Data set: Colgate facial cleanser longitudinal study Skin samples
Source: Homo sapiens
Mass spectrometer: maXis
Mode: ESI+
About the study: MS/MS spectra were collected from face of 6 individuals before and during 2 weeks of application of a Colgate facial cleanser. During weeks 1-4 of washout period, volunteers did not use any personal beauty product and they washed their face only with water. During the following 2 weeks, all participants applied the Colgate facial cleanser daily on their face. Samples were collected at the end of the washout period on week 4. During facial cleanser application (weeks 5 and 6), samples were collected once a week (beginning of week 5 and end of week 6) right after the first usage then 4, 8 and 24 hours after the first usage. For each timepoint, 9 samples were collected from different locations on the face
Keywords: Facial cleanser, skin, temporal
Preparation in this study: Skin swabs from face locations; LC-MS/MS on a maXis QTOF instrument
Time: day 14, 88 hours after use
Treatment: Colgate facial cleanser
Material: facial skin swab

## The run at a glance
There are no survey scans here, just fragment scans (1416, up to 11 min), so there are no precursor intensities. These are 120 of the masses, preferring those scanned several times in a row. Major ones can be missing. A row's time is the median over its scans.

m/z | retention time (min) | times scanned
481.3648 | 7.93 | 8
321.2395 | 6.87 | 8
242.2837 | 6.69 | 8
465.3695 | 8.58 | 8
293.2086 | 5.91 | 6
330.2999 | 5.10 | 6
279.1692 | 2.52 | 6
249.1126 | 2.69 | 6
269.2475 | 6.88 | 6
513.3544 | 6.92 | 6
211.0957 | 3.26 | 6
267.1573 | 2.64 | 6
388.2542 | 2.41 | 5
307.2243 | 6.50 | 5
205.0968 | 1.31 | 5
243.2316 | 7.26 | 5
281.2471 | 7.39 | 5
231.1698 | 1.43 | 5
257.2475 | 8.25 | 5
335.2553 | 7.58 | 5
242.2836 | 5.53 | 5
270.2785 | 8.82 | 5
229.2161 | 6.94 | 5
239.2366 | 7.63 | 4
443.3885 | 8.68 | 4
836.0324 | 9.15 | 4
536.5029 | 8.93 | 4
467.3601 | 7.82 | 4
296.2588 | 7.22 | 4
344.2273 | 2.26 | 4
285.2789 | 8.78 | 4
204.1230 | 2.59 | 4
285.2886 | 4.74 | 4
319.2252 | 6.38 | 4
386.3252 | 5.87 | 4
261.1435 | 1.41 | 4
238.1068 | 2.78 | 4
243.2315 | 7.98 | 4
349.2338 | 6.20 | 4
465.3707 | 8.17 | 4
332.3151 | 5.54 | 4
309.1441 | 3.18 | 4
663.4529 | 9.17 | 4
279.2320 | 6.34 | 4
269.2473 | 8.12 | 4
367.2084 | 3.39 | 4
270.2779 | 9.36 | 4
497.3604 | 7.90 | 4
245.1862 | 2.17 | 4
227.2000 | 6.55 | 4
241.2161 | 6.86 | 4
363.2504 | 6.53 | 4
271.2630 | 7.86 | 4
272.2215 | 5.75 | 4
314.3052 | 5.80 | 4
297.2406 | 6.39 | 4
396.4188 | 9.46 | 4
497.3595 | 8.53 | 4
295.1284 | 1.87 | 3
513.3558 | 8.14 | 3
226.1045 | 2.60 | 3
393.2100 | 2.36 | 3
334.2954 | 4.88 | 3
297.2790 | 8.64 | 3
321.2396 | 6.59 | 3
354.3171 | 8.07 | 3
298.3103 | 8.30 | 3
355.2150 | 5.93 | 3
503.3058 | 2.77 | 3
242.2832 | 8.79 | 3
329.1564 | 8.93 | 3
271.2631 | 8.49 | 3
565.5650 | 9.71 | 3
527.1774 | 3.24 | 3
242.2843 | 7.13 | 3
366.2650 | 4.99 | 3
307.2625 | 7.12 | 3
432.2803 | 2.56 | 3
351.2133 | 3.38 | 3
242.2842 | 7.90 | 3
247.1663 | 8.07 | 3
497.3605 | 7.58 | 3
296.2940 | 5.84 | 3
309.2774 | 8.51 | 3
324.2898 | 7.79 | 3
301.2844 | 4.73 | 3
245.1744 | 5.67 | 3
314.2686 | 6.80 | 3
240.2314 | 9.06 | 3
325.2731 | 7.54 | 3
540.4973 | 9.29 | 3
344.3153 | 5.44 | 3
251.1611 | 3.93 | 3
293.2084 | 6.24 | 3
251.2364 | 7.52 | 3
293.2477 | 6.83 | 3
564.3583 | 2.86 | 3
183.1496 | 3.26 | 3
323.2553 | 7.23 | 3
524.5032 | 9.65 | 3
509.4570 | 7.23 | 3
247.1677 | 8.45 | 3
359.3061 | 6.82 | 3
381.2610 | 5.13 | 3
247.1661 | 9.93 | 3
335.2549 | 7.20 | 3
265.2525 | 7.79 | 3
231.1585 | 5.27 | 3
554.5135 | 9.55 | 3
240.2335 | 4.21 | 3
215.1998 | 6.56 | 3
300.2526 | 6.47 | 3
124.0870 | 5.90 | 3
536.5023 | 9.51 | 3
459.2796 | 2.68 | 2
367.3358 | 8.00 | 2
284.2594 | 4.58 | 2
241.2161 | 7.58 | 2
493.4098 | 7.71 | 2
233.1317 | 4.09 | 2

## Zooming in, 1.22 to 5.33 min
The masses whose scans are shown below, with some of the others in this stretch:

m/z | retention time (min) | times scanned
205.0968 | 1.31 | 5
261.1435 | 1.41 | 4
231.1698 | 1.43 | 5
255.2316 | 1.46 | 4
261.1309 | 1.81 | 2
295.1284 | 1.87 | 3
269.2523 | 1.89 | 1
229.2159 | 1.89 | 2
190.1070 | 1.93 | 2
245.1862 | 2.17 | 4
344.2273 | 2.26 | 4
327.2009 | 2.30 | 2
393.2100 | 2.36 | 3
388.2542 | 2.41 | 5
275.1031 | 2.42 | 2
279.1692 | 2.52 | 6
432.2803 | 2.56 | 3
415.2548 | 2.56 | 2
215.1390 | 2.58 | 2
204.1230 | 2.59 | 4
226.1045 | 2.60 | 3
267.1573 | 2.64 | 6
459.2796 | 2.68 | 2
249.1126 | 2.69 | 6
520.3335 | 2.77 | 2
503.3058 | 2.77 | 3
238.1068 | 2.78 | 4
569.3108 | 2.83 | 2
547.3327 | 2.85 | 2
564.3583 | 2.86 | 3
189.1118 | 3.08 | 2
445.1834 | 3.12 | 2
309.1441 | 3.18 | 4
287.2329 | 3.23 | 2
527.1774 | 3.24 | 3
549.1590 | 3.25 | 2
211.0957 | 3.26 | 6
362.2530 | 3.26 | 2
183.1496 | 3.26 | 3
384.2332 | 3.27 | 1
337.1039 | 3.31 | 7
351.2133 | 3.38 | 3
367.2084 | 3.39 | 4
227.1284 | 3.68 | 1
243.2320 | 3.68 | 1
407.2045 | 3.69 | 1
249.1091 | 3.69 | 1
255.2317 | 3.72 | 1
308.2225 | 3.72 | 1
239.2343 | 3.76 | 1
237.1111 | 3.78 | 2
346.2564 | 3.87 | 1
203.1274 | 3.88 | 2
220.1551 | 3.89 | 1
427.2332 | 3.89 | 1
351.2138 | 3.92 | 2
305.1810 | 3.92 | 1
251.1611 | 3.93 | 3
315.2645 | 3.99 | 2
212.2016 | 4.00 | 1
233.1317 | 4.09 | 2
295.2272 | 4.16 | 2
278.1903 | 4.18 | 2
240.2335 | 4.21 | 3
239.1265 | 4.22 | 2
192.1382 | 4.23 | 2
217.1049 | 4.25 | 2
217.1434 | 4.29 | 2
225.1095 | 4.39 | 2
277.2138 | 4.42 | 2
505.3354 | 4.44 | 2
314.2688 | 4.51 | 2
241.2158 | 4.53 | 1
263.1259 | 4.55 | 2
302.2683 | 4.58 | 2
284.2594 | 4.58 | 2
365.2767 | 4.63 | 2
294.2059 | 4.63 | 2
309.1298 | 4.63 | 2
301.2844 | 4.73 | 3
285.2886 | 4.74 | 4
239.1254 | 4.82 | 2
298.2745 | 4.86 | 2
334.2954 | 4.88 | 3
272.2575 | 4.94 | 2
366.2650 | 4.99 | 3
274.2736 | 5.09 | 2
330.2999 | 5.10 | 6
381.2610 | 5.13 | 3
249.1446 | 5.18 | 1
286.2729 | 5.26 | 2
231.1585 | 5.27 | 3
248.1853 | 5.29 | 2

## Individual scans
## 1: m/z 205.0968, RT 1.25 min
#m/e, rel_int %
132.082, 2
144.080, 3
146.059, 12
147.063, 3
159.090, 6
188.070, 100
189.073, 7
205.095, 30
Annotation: Neutral formula C11H12N2O2 ([M+H]+); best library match Tryptophan, SMILES NC(Cc1c[nH]c2ccccc12)C(=O)O. Alternative with the same formula: O=C(O)CNCc1c[nH]c2ccccc12. Class: Indoles and derivatives.
Assigned peaks: 205.095: C11H13N2O2+ (precursor); 188.070: C11H10NO2+ (NH3 lost); 159.090: C10H11N2+ (CH2O2 lost); 146.059: C9H8NO+ (C2H5NO lost); 144.080: C10H10N+ (CH3NO2 lost)

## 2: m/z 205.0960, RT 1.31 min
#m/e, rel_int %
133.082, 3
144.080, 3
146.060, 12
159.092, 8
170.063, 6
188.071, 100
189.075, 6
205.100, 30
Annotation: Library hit: Tryptophan; C11H12N2O2; [M+H]+; NC(Cc1c[nH]c2ccccc12)C(=O)O. The isomer O=C(O)CNCc1c[nH]c2ccccc12 fits about as well. Belongs to Organoheterocyclic compounds > Indoles and derivatives.
Assigned peaks: 188.071: C11H10NO2+ (NH3 lost); 159.092: C10H11N2+ (CH2O2 lost); 146.060: C9H8NO+ (C2H5NO lost); 144.080: C10H10N+ (CH3NO2 lost)

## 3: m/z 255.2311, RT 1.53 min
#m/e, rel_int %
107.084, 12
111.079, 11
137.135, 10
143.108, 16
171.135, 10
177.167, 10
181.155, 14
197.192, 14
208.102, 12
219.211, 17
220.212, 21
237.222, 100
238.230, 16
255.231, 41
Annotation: C16H31O2+; most likely C16H30O2 as [M+H]+. No structure assigned. Estimated probability 0.91.
Ranked candidates for C16H30O2 [M+H]+: 5-Dodecyldihydro-2(3H)-furanone, CCCCCCCCCCCCC1CCC(=O)O1, p=0.18; other, p=0.82
Assigned peaks: 255.231: C16H31O2+ (precursor); 237.222: C16H29O+ (H2O lost); 219.211: C16H27+ (2 H2O lost); 143.108: C8H15O2+; 111.079: C7H11O+

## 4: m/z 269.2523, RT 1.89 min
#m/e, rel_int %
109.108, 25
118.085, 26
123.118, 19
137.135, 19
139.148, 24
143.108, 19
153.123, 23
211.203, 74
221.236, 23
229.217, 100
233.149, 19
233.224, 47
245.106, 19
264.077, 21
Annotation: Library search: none. No confident formula.

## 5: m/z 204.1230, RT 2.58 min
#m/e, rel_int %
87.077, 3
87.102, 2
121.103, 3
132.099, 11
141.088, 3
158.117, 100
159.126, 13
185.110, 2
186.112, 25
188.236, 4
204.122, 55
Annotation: The ion is C9H18NO4+. Estimated probability 0.92. Likely class: Carboxylic acids and derivatives.
Assigned peaks: 204.122: C9H18NO4+ (precursor); 186.112: C9H16NO3+ (H2O lost); 158.117: C8H16NO2+ (CH2O2 lost)

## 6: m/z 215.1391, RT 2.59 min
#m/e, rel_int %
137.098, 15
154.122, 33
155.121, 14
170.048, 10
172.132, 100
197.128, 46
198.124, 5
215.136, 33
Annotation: C10H19N2O3+; most likely C10H18N2O3 as [M+H]+. No structure assigned. Estimated probability 0.98.
Ranked candidates for C10H18N2O3 [M+H]+: Dethiobiotin, CC1NC(=O)NC1CCCCCC(=O)O, p=0.39; 2-[1-[(carbamoylamino)methyl]cyclohexyl]acetic acid, NC(=O)NCC1(CC(=O)O)CCCCC1, p=0.16; other, p=0.45
Assigned peaks: 197.128: C10H17N2O2+ (H2O lost); 172.132: C9H18NO2+ (HNCO lost); 154.122: C9H16NO+ (CH3NO2 lost)

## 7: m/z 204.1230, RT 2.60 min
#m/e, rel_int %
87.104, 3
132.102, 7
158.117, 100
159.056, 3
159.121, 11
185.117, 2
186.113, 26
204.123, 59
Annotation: The ion is C9H18NO4+. Estimated probability 0.92. Likely class: Carboxylic acids and derivatives.
Assigned peaks: 204.123: C9H18NO4+ (precursor); 186.113: C9H16NO3+ (H2O lost); 158.117: C8H16NO2+ (CH2O2 lost); 132.102: C6H14NO2+ (C3H4O2 lost)

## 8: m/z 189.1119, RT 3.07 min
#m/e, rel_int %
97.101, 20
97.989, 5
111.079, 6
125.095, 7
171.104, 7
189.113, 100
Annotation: C9H17O4+; most likely C9H16O4 as [M+H]+. No structure assigned. Estimated probability 0.98.
Ranked candidates for C9H16O4 [M+H]+: Azelaic acid, O=C(O)CCCCCCCC(=O)O, p=0.19; other, p=0.81
Assigned peaks: 189.113: C9H17O4+ (precursor); 125.095: C8H13O+ (CH2O2 + H2O lost); 111.079: C7H11O+ (C2H6O3 lost); 97.101: C7H13+ (C2H4O4 lost)

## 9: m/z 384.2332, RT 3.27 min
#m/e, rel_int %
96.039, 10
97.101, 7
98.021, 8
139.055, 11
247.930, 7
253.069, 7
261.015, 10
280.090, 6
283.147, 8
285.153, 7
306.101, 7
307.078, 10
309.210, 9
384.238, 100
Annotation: The ion is C18H35NNaO6+. Another ion of the same compound would help confirm this.

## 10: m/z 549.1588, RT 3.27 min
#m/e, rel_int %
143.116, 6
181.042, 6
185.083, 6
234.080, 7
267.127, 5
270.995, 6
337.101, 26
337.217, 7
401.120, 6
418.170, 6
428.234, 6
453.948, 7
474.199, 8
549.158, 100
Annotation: Tentative composition C24H30NaO13+. This scan alone may not settle the call.

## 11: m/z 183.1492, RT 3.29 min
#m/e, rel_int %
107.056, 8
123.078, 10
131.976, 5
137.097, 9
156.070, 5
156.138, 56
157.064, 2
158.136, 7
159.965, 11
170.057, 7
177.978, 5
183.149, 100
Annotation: C10H19N2O+; most likely C10H18N2O as [M+H]+. No structure assigned. Estimated probability 0.82.
Assigned peaks: 183.149: C10H19N2O+ (precursor); 156.138: C9H18NO+ (HCN lost); 137.097: C9H13O+ (CH6N2 lost)

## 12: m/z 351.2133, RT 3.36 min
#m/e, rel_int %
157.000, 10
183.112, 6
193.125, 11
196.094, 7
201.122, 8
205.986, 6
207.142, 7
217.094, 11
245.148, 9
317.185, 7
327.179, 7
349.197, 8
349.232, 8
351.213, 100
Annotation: Tentative composition C20H31O5+. This scan alone may not settle the call.

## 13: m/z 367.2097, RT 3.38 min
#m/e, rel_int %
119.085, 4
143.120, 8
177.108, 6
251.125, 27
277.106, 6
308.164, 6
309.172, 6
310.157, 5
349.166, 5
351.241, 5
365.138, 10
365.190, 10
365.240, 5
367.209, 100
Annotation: Tentative composition C18H32NaO6+. This scan alone may not settle the call.

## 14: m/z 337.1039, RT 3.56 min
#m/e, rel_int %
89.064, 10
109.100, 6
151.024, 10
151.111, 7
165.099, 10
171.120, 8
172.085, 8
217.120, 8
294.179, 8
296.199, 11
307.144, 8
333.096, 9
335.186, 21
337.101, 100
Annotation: The ion is C18H18NaO5+. Another ion of the same compound would help confirm this.

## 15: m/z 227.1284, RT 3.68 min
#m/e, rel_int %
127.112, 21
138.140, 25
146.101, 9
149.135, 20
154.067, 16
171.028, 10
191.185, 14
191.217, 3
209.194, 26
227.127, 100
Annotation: The ion is C12H19O4+. This scan alone may not settle the call.

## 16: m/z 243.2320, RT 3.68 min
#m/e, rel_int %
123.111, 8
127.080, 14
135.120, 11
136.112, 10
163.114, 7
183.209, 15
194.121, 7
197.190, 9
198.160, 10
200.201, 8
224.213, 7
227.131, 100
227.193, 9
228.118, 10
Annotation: Tentative composition C15H31O2+. This scan alone may not settle the call. Some main peaks are unassigned, so the spectrum may be mixed.

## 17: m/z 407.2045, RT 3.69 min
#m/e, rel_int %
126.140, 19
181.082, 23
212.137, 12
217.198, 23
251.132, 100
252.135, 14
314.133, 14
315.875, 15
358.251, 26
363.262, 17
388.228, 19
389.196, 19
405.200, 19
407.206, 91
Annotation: Tentative composition C22H31O7+. This scan alone may not settle the call. Some main peaks are unassigned, so the spectrum may be mixed.

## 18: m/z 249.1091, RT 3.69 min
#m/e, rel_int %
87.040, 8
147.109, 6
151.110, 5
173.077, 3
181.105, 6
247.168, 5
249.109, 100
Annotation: Tentative composition C12H18NaO4+. This scan alone may not settle the call.

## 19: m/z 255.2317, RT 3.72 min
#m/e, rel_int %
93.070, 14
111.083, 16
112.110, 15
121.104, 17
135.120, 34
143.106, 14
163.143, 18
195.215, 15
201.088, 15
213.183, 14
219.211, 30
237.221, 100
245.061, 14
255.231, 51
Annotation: C16H31O2+; most likely C16H30O2 as [M+H]+. No structure assigned.

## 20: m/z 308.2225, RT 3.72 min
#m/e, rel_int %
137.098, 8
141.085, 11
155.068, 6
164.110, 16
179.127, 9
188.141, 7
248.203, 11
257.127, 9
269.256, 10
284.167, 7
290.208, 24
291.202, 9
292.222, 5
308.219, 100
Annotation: The ion is C18H30NO3+. This scan alone may not settle the call.

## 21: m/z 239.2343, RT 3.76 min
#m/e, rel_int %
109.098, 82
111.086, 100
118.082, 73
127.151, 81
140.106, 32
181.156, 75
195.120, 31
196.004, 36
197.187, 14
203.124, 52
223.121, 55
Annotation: Tentative composition C16H31O+. This scan alone may not settle the call. Some main peaks are unassigned, so the spectrum may be mixed.

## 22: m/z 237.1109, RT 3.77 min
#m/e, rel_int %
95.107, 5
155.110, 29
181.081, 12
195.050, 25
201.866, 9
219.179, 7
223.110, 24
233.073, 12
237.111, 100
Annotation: Tentative composition C13H17O4+. This scan alone may not settle the call.

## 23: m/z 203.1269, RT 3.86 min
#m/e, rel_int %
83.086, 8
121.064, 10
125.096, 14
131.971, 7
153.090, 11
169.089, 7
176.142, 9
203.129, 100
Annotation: Tentative composition C10H19O4+. Estimated probability 0.83.
Ranked candidates for C10H18O4 [M+H]+: COC(=O)CCCCCCCC(=O)O, p=0.26; other, p=0.74
Assigned peaks: 203.129: C10H19O4+ (precursor); 153.090: C9H13O2+; 125.096: C8H13O+ (C2H6O3 lost); 121.064: C8H9O+; 83.086: C6H11+

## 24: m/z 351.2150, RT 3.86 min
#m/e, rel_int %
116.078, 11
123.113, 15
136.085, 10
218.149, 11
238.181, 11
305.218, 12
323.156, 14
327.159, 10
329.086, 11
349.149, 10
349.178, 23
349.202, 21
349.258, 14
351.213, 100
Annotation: Tentative composition C20H31O5+. This scan alone may not settle the call.

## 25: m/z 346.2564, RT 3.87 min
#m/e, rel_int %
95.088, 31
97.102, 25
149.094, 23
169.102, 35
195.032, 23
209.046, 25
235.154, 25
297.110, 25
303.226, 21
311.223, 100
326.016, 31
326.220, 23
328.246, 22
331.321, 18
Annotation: The ion is C18H36NO5+. This scan alone may not settle the call. Some main peaks are unassigned, so the spectrum may be mixed.

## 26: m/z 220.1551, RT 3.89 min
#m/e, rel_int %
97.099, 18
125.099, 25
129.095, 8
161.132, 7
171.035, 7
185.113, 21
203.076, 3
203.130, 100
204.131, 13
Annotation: The ion is C10H22NO4+. This scan alone may not settle the call.

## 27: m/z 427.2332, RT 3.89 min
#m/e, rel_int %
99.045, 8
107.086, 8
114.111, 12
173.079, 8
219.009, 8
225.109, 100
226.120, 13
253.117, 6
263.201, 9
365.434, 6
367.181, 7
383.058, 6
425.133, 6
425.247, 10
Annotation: Tentative composition C20H36NaO8+. This scan alone may not settle the call. Estimated probability 0.71.
Assigned peaks: 263.201: C17H27O2+; 225.109: C10H18NaO4+; 219.009: C5H8NaO8+; 107.086: C8H11+; 99.045: C5H7O2+

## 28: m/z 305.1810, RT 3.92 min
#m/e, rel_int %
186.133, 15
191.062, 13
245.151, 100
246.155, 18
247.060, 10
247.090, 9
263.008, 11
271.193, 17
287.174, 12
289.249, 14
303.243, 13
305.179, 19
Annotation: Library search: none. Candidate ion formulas, none certain: C12H25N4O5+, score 0.10. Precursor loses H2S to 271.193.

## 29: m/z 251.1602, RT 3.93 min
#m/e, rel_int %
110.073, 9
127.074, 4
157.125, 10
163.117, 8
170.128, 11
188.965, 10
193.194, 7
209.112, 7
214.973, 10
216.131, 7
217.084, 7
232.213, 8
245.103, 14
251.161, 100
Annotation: Tentative composition C13H24NaO3+. This scan alone may not settle the call.

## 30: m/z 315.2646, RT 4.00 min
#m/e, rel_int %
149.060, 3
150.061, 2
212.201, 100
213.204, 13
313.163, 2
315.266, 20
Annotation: [M+H]+ of C17H34N2O3; best candidate, uncertain: 2-[3-(decanoylamino)propyl-dimethylazaniumyl]acetate, CCCCCCCCCC(=O)NCCC[N+](C)(C)CC(=O)[O-]. Estimated probability 0.68.
Ranked candidates for C17H34N2O3 [M+H]+: 2-[3-(decanoylamino)propyl-dimethylazaniumyl]acetate, CCCCCCCCCC(=O)NCCC[N+](C)(C)CC(=O)[O-], p=0.68; other, p=0.32
Assigned peaks: 315.266: C17H35N2O3+ (precursor); 212.201: C13H26NO+

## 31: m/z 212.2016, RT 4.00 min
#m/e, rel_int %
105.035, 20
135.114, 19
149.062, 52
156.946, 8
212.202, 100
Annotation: Tentative composition C13H26NO+. This scan alone may not settle the call.

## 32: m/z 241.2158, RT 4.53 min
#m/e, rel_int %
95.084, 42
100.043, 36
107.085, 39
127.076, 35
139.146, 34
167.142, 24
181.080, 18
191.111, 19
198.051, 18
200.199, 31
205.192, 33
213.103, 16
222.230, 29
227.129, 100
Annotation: C15H29O2+; most likely C15H28O2 as [M+H]+. No structure assigned.

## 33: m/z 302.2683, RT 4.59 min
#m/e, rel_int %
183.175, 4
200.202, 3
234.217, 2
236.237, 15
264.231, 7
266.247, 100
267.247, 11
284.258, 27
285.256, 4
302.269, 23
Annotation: The ion is C17H36NO3+. Estimated probability 1.00.
Assigned peaks: 302.269: C17H36NO3+ (precursor); 284.258: C17H34NO2+ (H2O lost); 266.247: C17H32NO+ (2 H2O lost); 236.237: C16H30N+; 183.175: C12H23O+

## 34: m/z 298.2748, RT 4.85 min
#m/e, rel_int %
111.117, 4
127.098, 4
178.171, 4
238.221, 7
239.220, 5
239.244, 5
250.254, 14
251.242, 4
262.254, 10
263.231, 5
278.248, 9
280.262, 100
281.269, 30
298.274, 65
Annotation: The ion is C18H36NO2+. Estimated probability 1.00.
Assigned peaks: 298.274: C18H36NO2+ (precursor); 280.262: C18H34NO+ (H2O lost); 262.254: C18H32N+ (2 H2O lost); 250.254: C17H32N+ (CH4O2 lost); 111.117: C8H15+

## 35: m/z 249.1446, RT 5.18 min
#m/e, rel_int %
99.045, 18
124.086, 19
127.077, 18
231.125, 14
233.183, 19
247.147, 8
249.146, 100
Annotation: Tentative composition C13H22NaO3+. Another ion of the same compound would help confirm this.

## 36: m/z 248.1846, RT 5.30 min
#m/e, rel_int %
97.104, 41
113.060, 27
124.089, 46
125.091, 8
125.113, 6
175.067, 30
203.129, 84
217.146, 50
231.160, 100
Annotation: The ion is C12H26NO4+. Another ion of the same compound would help confirm this. Estimated probability 0.94.
Assigned peaks: 231.160: C12H23O4+ (NH3 lost); 203.129: C10H19O4+ (C2H7N lost); 113.060: C6H9O2+

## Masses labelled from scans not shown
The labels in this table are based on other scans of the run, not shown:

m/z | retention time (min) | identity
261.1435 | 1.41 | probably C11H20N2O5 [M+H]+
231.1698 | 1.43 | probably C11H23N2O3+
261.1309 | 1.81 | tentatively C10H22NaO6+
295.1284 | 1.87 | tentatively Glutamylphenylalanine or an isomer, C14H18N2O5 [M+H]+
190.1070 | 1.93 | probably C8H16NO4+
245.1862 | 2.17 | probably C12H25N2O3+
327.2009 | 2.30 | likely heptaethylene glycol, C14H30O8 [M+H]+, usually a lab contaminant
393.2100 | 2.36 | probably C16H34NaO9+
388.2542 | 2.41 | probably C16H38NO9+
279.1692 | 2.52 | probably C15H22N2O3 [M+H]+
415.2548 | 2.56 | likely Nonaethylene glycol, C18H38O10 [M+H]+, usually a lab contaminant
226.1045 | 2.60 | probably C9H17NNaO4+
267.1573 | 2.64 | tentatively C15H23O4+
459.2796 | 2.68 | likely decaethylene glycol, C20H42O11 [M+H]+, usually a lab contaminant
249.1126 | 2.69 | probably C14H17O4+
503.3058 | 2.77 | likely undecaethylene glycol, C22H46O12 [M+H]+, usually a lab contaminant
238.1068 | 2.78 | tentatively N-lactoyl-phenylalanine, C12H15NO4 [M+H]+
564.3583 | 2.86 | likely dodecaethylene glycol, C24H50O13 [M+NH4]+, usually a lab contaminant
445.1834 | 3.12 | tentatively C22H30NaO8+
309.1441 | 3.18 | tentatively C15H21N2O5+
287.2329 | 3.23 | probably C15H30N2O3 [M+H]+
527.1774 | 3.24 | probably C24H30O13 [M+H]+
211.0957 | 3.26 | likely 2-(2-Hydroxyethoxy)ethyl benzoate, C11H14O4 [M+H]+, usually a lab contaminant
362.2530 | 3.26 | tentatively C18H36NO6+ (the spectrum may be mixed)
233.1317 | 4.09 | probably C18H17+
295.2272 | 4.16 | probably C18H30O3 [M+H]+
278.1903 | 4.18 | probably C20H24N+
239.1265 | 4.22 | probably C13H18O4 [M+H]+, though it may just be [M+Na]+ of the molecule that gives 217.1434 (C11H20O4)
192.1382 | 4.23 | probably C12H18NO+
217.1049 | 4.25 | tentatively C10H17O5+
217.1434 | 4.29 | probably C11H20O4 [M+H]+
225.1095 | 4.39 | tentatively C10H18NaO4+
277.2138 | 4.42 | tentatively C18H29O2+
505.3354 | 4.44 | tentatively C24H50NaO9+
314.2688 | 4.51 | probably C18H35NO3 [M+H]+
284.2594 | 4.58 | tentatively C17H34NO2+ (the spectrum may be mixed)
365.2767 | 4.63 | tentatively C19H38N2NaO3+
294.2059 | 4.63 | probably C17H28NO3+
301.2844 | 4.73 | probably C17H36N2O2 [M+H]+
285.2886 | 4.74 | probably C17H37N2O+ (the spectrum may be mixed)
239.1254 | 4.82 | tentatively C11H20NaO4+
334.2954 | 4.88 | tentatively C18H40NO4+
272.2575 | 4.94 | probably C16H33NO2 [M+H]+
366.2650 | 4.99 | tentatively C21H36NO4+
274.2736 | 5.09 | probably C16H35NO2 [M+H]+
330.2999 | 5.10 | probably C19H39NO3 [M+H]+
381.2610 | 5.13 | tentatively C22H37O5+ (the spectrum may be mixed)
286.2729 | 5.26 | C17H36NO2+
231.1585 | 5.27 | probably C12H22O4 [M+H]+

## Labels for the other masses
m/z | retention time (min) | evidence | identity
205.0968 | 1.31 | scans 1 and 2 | putatively Tryptophan or an isomer, C11H12N2O2 [M+H]+
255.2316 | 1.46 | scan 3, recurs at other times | probably C16H30O2 [M+H]+ (perhaps background, or a peak's tail)
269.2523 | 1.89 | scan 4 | unassigned
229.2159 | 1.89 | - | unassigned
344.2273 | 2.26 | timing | probably [M+NH4]+ of the molecule that gives 327.2009 (likely heptaethylene glycol), usually a lab contaminant
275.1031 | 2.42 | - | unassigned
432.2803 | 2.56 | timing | probably [M+NH4]+ of the molecule that gives 415.2548 (likely Nonaethylene glycol), usually a lab contaminant
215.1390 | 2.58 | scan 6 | probably C10H18N2O3 [M+H]+
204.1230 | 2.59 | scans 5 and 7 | C9H18NO4+
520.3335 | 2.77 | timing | probably [M+NH4]+ of the molecule that gives 503.3058 (likely undecaethylene glycol), usually a lab contaminant
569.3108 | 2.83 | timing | probably [M+Na]+ of the molecule that gives 564.3583 (likely dodecaethylene glycol), usually a lab contaminant
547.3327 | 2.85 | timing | probably [M+H]+ of the molecule that gives 564.3583 (likely dodecaethylene glycol), usually a lab contaminant
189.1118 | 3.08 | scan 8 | probably C9H16O4 [M+H]+
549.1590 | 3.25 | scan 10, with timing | probably [M+Na]+ of the molecule that gives 527.1774 (C24H30O13)
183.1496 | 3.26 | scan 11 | probably C10H18N2O [M+H]+
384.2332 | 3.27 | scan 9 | probably C18H35NNaO6+
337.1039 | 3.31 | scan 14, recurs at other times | probably C18H18NaO5+ (perhaps background, or a peak's tail)
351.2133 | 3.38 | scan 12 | tentatively C20H31O5+
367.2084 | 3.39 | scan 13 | tentatively C18H32NaO6+
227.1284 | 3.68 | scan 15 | probably C12H19O4+
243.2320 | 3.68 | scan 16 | tentatively C15H31O2+ (the spectrum may be mixed)
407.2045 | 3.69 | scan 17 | tentatively C22H31O7+ (the spectrum may be mixed)
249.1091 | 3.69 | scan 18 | tentatively C12H18NaO4+
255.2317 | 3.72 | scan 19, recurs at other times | probably C16H30O2 [M+H]+ (perhaps background, or a peak's tail)
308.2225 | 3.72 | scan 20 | probably C18H30NO3+
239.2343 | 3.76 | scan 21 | tentatively C16H31O+ (the spectrum may be mixed)
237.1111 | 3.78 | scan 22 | tentatively C13H17O4+
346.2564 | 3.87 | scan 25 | probably C18H36NO5+ (the spectrum may be mixed)
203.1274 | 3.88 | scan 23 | tentatively C10H19O4+
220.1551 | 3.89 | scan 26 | probably C10H22NO4+
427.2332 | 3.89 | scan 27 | tentatively C20H36NaO8+
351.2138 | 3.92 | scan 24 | tentatively C20H31O5+
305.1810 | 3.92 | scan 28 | unassigned
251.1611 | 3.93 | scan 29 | tentatively C13H24NaO3+
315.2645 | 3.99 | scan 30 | tentatively 2-[3-(decanoylamino)propyl-dimethylazaniumyl]acetate, C17H34N2O3 [M+H]+, usually a lab contaminant
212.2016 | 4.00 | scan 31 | tentatively C13H26NO+
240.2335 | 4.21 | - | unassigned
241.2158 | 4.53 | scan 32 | probably C15H28O2 [M+H]+
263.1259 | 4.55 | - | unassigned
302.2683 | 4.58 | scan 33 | C17H36NO3+
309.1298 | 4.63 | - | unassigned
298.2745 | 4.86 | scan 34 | C18H36NO2+
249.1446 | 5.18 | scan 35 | tentatively C13H22NaO3+
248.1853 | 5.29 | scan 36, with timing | probably [M+NH4]+ of the molecule that gives 231.1585 (C12H22O4)

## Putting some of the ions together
- At 2.30 min, 2 masses probably come from one molecule, likely heptaethylene glycol (C14H30O8), usually a lab contaminant: 327.2009 [M+H]+ and 344.2273 [M+NH4]+.
- At 2.56 min, 2 masses probably come from one molecule, likely Nonaethylene glycol (C18H38O10), usually a lab contaminant: 415.2548 [M+H]+ and 432.2803 [M+NH4]+.
- At 2.77 min, 2 masses probably come from one molecule, likely undecaethylene glycol (C22H46O12), usually a lab contaminant: 503.3058 [M+H]+ and 520.3335 [M+NH4]+.
- At 2.86 min, 3 masses probably come from one molecule, likely dodecaethylene glycol (C24H50O13), usually a lab contaminant: 564.3583 [M+NH4]+, 547.3327 [M+H]+ and 569.3108 [M+Na]+.
- At 3.24 min, 2 masses probably come from one molecule, C24H30O13: 527.1774 [M+H]+ and 549.1590 [M+Na]+.
- At 5.27 min, 2 masses probably come from one molecule, C12H22O4: 231.1585 [M+H]+ and 248.1853 [M+NH4]+.